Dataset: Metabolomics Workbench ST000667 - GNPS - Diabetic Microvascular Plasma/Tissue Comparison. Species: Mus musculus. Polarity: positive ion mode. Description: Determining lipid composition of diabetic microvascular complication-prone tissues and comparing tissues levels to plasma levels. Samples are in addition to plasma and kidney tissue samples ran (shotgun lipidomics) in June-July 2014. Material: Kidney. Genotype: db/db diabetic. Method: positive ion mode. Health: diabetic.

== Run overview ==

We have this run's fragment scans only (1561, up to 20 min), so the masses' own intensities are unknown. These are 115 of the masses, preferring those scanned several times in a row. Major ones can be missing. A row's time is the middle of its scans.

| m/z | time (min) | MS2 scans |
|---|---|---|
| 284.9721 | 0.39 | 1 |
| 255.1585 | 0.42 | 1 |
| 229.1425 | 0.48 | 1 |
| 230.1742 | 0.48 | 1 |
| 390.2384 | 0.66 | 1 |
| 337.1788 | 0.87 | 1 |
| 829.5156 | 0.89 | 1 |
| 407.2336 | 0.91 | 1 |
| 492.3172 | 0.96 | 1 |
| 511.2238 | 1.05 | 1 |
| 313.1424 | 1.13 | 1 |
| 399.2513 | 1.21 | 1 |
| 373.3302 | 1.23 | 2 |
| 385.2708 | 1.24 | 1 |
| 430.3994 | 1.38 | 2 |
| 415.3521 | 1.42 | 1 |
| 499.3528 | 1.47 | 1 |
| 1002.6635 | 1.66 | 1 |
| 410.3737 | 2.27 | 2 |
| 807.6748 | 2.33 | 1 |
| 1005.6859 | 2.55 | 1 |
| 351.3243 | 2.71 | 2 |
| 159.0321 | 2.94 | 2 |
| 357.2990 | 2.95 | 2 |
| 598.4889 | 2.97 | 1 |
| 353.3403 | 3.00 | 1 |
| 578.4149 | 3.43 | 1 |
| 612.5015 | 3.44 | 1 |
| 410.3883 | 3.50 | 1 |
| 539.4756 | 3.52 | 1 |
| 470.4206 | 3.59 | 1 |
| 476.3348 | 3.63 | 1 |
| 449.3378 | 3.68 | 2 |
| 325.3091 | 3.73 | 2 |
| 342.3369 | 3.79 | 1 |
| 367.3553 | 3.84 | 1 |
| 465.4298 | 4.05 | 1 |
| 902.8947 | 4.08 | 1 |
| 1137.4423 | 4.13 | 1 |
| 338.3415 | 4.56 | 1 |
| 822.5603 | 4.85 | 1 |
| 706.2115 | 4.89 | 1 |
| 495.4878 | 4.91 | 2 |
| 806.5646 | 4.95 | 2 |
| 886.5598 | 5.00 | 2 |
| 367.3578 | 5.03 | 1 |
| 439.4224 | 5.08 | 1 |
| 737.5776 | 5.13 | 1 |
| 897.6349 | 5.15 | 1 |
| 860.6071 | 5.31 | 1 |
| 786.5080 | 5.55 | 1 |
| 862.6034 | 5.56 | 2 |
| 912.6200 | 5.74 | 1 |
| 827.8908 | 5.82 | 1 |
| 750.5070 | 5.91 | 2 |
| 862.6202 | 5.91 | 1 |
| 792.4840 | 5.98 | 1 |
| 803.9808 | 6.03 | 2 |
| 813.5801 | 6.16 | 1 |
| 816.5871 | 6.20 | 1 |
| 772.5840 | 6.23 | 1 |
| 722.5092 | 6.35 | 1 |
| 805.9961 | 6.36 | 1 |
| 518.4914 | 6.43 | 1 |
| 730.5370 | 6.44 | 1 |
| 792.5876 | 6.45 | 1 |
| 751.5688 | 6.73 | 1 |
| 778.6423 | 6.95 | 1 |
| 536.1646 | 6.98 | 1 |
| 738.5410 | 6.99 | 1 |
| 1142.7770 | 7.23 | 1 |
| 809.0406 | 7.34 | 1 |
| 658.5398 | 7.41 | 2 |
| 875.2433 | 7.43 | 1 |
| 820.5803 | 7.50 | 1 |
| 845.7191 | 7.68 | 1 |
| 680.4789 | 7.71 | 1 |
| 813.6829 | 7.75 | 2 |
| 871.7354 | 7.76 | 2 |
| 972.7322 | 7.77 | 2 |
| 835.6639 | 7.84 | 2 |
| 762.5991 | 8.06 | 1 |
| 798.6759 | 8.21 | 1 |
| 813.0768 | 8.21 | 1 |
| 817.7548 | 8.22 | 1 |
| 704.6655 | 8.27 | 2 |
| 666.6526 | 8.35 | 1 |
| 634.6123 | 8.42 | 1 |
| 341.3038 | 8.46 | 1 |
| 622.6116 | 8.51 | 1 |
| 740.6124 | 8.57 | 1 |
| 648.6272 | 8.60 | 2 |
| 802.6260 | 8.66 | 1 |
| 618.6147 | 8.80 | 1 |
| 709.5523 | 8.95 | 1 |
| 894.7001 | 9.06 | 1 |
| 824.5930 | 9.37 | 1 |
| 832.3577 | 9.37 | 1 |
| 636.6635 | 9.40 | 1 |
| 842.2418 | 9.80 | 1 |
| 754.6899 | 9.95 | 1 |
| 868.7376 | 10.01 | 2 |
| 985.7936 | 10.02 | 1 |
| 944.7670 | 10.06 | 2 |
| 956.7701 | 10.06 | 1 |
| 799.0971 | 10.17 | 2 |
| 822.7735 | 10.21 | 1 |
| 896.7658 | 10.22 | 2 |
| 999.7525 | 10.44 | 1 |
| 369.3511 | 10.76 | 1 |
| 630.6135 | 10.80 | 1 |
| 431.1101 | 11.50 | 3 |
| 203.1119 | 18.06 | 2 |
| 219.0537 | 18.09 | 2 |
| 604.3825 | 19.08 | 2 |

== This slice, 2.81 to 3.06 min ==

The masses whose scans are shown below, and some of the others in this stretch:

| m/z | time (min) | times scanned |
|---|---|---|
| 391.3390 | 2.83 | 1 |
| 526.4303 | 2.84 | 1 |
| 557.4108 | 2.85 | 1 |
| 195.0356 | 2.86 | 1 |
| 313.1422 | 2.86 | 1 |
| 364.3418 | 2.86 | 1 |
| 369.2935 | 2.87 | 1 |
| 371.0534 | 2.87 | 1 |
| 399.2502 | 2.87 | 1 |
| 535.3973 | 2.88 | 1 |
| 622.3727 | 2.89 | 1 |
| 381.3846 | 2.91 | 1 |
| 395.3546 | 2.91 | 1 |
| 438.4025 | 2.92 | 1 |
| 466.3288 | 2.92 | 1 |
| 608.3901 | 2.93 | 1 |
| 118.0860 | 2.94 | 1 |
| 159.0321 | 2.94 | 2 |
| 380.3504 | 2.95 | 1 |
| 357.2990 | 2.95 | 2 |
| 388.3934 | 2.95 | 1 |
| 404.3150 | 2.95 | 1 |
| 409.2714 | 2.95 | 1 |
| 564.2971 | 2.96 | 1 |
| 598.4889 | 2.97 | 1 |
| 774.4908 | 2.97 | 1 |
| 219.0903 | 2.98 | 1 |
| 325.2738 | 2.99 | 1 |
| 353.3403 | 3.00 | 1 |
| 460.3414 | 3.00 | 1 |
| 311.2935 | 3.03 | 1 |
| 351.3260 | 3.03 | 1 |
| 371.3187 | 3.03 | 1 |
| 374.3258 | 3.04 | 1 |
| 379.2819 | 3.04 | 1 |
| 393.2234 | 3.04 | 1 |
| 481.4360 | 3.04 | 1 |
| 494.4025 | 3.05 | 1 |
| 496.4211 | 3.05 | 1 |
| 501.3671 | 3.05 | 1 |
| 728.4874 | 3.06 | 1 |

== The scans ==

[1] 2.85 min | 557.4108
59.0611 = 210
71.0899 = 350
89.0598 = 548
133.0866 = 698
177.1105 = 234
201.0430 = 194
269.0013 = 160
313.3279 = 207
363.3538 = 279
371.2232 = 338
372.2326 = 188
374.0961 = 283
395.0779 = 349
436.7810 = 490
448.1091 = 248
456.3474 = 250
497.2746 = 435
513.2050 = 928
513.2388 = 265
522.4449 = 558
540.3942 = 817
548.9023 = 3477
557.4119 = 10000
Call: Low-mass fragments fit 89.0598 C4H9O2+, 59.0611 C2H7N2+. Often a marker: 89.0598 (polyethylene glycol unit); isomers are possible.

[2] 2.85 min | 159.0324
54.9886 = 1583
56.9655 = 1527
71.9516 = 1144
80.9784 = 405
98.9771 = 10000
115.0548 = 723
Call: Likely inorganic or metal-containing ion.

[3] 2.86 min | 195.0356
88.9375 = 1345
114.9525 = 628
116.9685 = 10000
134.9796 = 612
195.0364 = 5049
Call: Likely inorganic or metal-containing ion.

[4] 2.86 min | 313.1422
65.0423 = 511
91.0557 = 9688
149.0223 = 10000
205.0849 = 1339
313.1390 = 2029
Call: Composition C19H21O4+; not identified further. A better scan would help confirm this.

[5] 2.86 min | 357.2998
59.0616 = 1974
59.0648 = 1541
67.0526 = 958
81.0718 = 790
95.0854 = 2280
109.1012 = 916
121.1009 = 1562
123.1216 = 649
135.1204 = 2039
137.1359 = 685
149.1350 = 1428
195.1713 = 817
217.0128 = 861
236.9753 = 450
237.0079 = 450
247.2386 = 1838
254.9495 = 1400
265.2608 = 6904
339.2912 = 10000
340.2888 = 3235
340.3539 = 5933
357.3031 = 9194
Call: Ion C21H41O4+, likely [M+H]+ of C21H40O4; structure open.

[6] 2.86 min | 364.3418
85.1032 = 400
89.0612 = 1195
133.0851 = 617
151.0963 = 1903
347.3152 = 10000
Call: [M+NH4]+ of C20H42O4; a weak lead is 2-[2-(2-tetradecoxyethoxy)ethoxy]ethanol, CCCCCCCCCCCCCCOCCOCCOCCO or something close to it. A better scan would help confirm this.
Assigned peaks: 151.0963: C6H15O4+ | 347.3152: C20H43O4+

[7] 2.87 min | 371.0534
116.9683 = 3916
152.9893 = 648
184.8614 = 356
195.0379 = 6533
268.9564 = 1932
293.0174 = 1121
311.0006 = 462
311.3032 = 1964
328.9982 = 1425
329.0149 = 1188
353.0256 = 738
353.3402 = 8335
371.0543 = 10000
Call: Likely metal adduct ion. A better scan would help confirm this.

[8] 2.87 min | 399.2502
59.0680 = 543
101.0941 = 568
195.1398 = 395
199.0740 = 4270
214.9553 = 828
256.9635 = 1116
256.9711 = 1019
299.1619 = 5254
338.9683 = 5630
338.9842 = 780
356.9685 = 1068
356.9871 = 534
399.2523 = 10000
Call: Composition C18H40O7P+; not identified further.

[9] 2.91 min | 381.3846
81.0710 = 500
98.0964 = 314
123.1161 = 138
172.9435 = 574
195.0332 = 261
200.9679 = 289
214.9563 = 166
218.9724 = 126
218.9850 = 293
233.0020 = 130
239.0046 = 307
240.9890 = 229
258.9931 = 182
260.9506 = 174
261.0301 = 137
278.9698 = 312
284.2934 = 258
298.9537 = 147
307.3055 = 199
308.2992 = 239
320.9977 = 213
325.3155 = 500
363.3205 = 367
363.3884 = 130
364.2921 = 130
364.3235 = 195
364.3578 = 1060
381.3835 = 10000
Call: Neutral losses: NH3 to 364.3578. Low-mass fragments fit 98.0964 C6H12N+, 81.0710 C6H9+.

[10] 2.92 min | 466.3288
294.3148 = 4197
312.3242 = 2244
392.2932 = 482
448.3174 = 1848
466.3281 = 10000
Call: Ion C23H49NO6P+, likely [M+H]+ of C23H48NO6P; structure open. Likely class: Glycerophospholipids.
Assigned peaks: 294.3148: C20H40N+ | 312.3242: C20H42NO+ | 392.2932: C20H43NO4P+ | 448.3174: C23H47NO5P+ | 466.3281: C23H49NO6P+ precursor

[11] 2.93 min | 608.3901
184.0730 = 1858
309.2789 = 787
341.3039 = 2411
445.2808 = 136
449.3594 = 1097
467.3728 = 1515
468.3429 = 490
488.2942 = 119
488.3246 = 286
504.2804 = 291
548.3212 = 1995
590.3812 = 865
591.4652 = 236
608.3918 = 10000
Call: Composition C30H59NO9P+; not identified further.
Assigned peaks: 184.0730: C5H15NO4P+ | 309.2789: C20H37O2+ | 341.3039: C21H41O3+ | 467.3728: C28H51O5+ | 468.3429: C23H51NO6P+ | 590.3812: C30H57NO8P+ | 608.3918: C30H59NO9P+ precursor

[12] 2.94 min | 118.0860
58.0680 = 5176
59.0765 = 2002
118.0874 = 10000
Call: Composition C5H12NO2+; not identified further.

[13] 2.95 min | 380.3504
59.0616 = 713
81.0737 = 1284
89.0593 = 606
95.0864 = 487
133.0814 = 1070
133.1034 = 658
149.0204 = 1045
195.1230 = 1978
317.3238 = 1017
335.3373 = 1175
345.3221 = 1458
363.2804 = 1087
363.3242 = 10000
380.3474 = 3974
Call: Tentative composition C24H46NO2+.

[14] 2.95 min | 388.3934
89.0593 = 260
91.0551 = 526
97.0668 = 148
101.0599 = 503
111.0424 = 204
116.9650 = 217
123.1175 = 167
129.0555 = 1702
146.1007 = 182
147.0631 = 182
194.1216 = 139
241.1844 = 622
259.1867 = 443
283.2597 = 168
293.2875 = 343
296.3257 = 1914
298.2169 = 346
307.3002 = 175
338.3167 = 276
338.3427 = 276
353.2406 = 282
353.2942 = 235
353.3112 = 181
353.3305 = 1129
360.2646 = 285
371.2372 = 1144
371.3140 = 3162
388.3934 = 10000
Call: Tentative composition C27H50N+.

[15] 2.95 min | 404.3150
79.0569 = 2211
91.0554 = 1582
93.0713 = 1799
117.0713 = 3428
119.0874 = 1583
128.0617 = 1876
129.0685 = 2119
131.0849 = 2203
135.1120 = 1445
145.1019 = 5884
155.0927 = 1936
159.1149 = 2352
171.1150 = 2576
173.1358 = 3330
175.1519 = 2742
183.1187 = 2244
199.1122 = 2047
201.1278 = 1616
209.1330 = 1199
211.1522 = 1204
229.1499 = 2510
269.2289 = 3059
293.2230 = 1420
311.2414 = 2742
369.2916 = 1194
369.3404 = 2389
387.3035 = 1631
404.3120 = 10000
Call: Low-mass fragments fit 145.1019 C11H13+, 135.1120 C5H15N2O2+, 117.0713 C9H9+, 91.0554 C7H7+. Often a marker: 91.0554 (benzyl or tropylium); isomers are possible.

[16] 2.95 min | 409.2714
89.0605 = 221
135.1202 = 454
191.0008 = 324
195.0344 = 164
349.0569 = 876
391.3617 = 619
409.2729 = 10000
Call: Composition C25H38NaO3+; not identified further. Another ion of the same compound would help confirm this.

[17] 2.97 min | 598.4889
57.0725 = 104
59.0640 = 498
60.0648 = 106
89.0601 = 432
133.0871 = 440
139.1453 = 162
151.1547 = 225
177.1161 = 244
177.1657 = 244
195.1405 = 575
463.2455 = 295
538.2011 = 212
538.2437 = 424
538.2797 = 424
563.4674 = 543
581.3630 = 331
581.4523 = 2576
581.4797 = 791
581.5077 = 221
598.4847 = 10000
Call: Composition C31H68NO9+; not identified further. A better scan would help confirm this.

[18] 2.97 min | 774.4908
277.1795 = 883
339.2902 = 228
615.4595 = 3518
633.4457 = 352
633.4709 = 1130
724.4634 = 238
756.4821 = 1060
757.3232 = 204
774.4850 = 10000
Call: Neutral losses: H2O to 756.4821, C2H8NO4P to 633.4709.

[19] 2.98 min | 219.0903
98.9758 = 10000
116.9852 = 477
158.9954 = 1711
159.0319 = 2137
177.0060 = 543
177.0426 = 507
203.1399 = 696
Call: Likely metal adduct ion.

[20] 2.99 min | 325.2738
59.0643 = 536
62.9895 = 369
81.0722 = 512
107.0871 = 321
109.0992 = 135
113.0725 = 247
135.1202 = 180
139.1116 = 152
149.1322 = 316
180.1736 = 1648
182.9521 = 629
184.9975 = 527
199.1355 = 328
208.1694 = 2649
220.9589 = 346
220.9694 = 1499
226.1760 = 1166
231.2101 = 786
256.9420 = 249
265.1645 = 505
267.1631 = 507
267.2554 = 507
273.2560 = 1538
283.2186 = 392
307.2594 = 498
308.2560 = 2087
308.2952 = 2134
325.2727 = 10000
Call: Tentative composition C20H37O3+. A better scan would help confirm this.

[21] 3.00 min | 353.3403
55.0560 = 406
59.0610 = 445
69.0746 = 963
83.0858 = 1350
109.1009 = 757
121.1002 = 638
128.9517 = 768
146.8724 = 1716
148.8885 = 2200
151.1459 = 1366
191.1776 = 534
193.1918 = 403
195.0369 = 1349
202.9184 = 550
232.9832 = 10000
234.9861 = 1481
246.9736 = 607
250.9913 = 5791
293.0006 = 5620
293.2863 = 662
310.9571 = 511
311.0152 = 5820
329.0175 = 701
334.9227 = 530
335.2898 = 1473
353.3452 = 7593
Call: Low-mass fragments fit 109.1009 C8H13+, 83.0858 C6H11+.

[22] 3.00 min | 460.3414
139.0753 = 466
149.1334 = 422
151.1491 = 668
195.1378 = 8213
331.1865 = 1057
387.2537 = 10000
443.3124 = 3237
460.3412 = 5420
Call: Composition C28H46NO4+; not identified further.
Assigned peaks: 139.0753: C8H11O2+ | 149.1334: C11H17+ | 151.1491: C11H19+ | 195.1378: C12H19O2+ | 387.2537: C24H35O4+ | 460.3412: C28H46NO4+ precursor

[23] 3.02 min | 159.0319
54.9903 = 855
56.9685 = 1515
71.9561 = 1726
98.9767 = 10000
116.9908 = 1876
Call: Likely inorganic or metal-containing ion.

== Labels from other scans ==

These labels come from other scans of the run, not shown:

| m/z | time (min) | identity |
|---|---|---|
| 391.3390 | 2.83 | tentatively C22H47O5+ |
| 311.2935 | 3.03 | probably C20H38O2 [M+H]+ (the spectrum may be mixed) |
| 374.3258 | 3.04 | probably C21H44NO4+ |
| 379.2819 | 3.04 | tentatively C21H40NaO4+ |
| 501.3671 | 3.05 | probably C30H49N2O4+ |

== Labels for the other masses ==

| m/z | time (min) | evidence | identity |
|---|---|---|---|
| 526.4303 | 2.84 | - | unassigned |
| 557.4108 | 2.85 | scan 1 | unassigned |
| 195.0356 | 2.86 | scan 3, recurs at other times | probably an inorganic or metal-containing ion (perhaps background, or a peak's tail) |
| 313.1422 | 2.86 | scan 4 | probably C19H21O4+ |
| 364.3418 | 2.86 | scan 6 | tentatively 2-[2-(2-tetradecoxyethoxy)ethoxy]ethanol or an isomer, C20H42O4 [M+NH4]+, usually a lab contaminant |
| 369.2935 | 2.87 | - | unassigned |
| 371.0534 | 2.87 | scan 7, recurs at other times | probably a metal adduct ion (perhaps background, or a peak's tail) |
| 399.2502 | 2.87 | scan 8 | probably C18H40O7P+ |
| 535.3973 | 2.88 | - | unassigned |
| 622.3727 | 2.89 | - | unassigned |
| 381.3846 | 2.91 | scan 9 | unassigned |
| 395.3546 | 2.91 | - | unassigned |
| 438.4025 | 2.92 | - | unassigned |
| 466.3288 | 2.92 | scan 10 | probably C23H48NO6P [M+H]+ |
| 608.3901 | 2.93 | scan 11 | C30H59NO9P+ |
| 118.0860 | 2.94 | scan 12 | probably C5H12NO2+ |
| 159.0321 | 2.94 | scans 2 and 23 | probably an inorganic or metal-containing ion |
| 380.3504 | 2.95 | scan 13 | tentatively C24H46NO2+ |
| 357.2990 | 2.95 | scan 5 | probably C21H40O4 [M+H]+ |
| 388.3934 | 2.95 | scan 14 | tentatively C27H50N+ |
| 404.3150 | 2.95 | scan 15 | unassigned |
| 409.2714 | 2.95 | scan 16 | probably C25H38NaO3+ |
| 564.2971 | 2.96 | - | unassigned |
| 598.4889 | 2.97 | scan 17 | probably C31H68NO9+ |
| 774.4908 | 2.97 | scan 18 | unassigned |
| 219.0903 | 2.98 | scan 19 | probably a metal adduct ion |
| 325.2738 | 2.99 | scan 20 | tentatively C20H37O3+ |
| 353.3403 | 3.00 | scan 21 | unassigned |
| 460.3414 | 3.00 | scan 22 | C28H46NO4+ |
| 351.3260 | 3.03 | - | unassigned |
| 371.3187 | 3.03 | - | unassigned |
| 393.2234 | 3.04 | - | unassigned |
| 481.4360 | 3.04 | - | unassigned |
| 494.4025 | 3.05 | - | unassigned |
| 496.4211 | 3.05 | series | probably a PEG-type polymer or detergent, in a series with steps of C2H4O |
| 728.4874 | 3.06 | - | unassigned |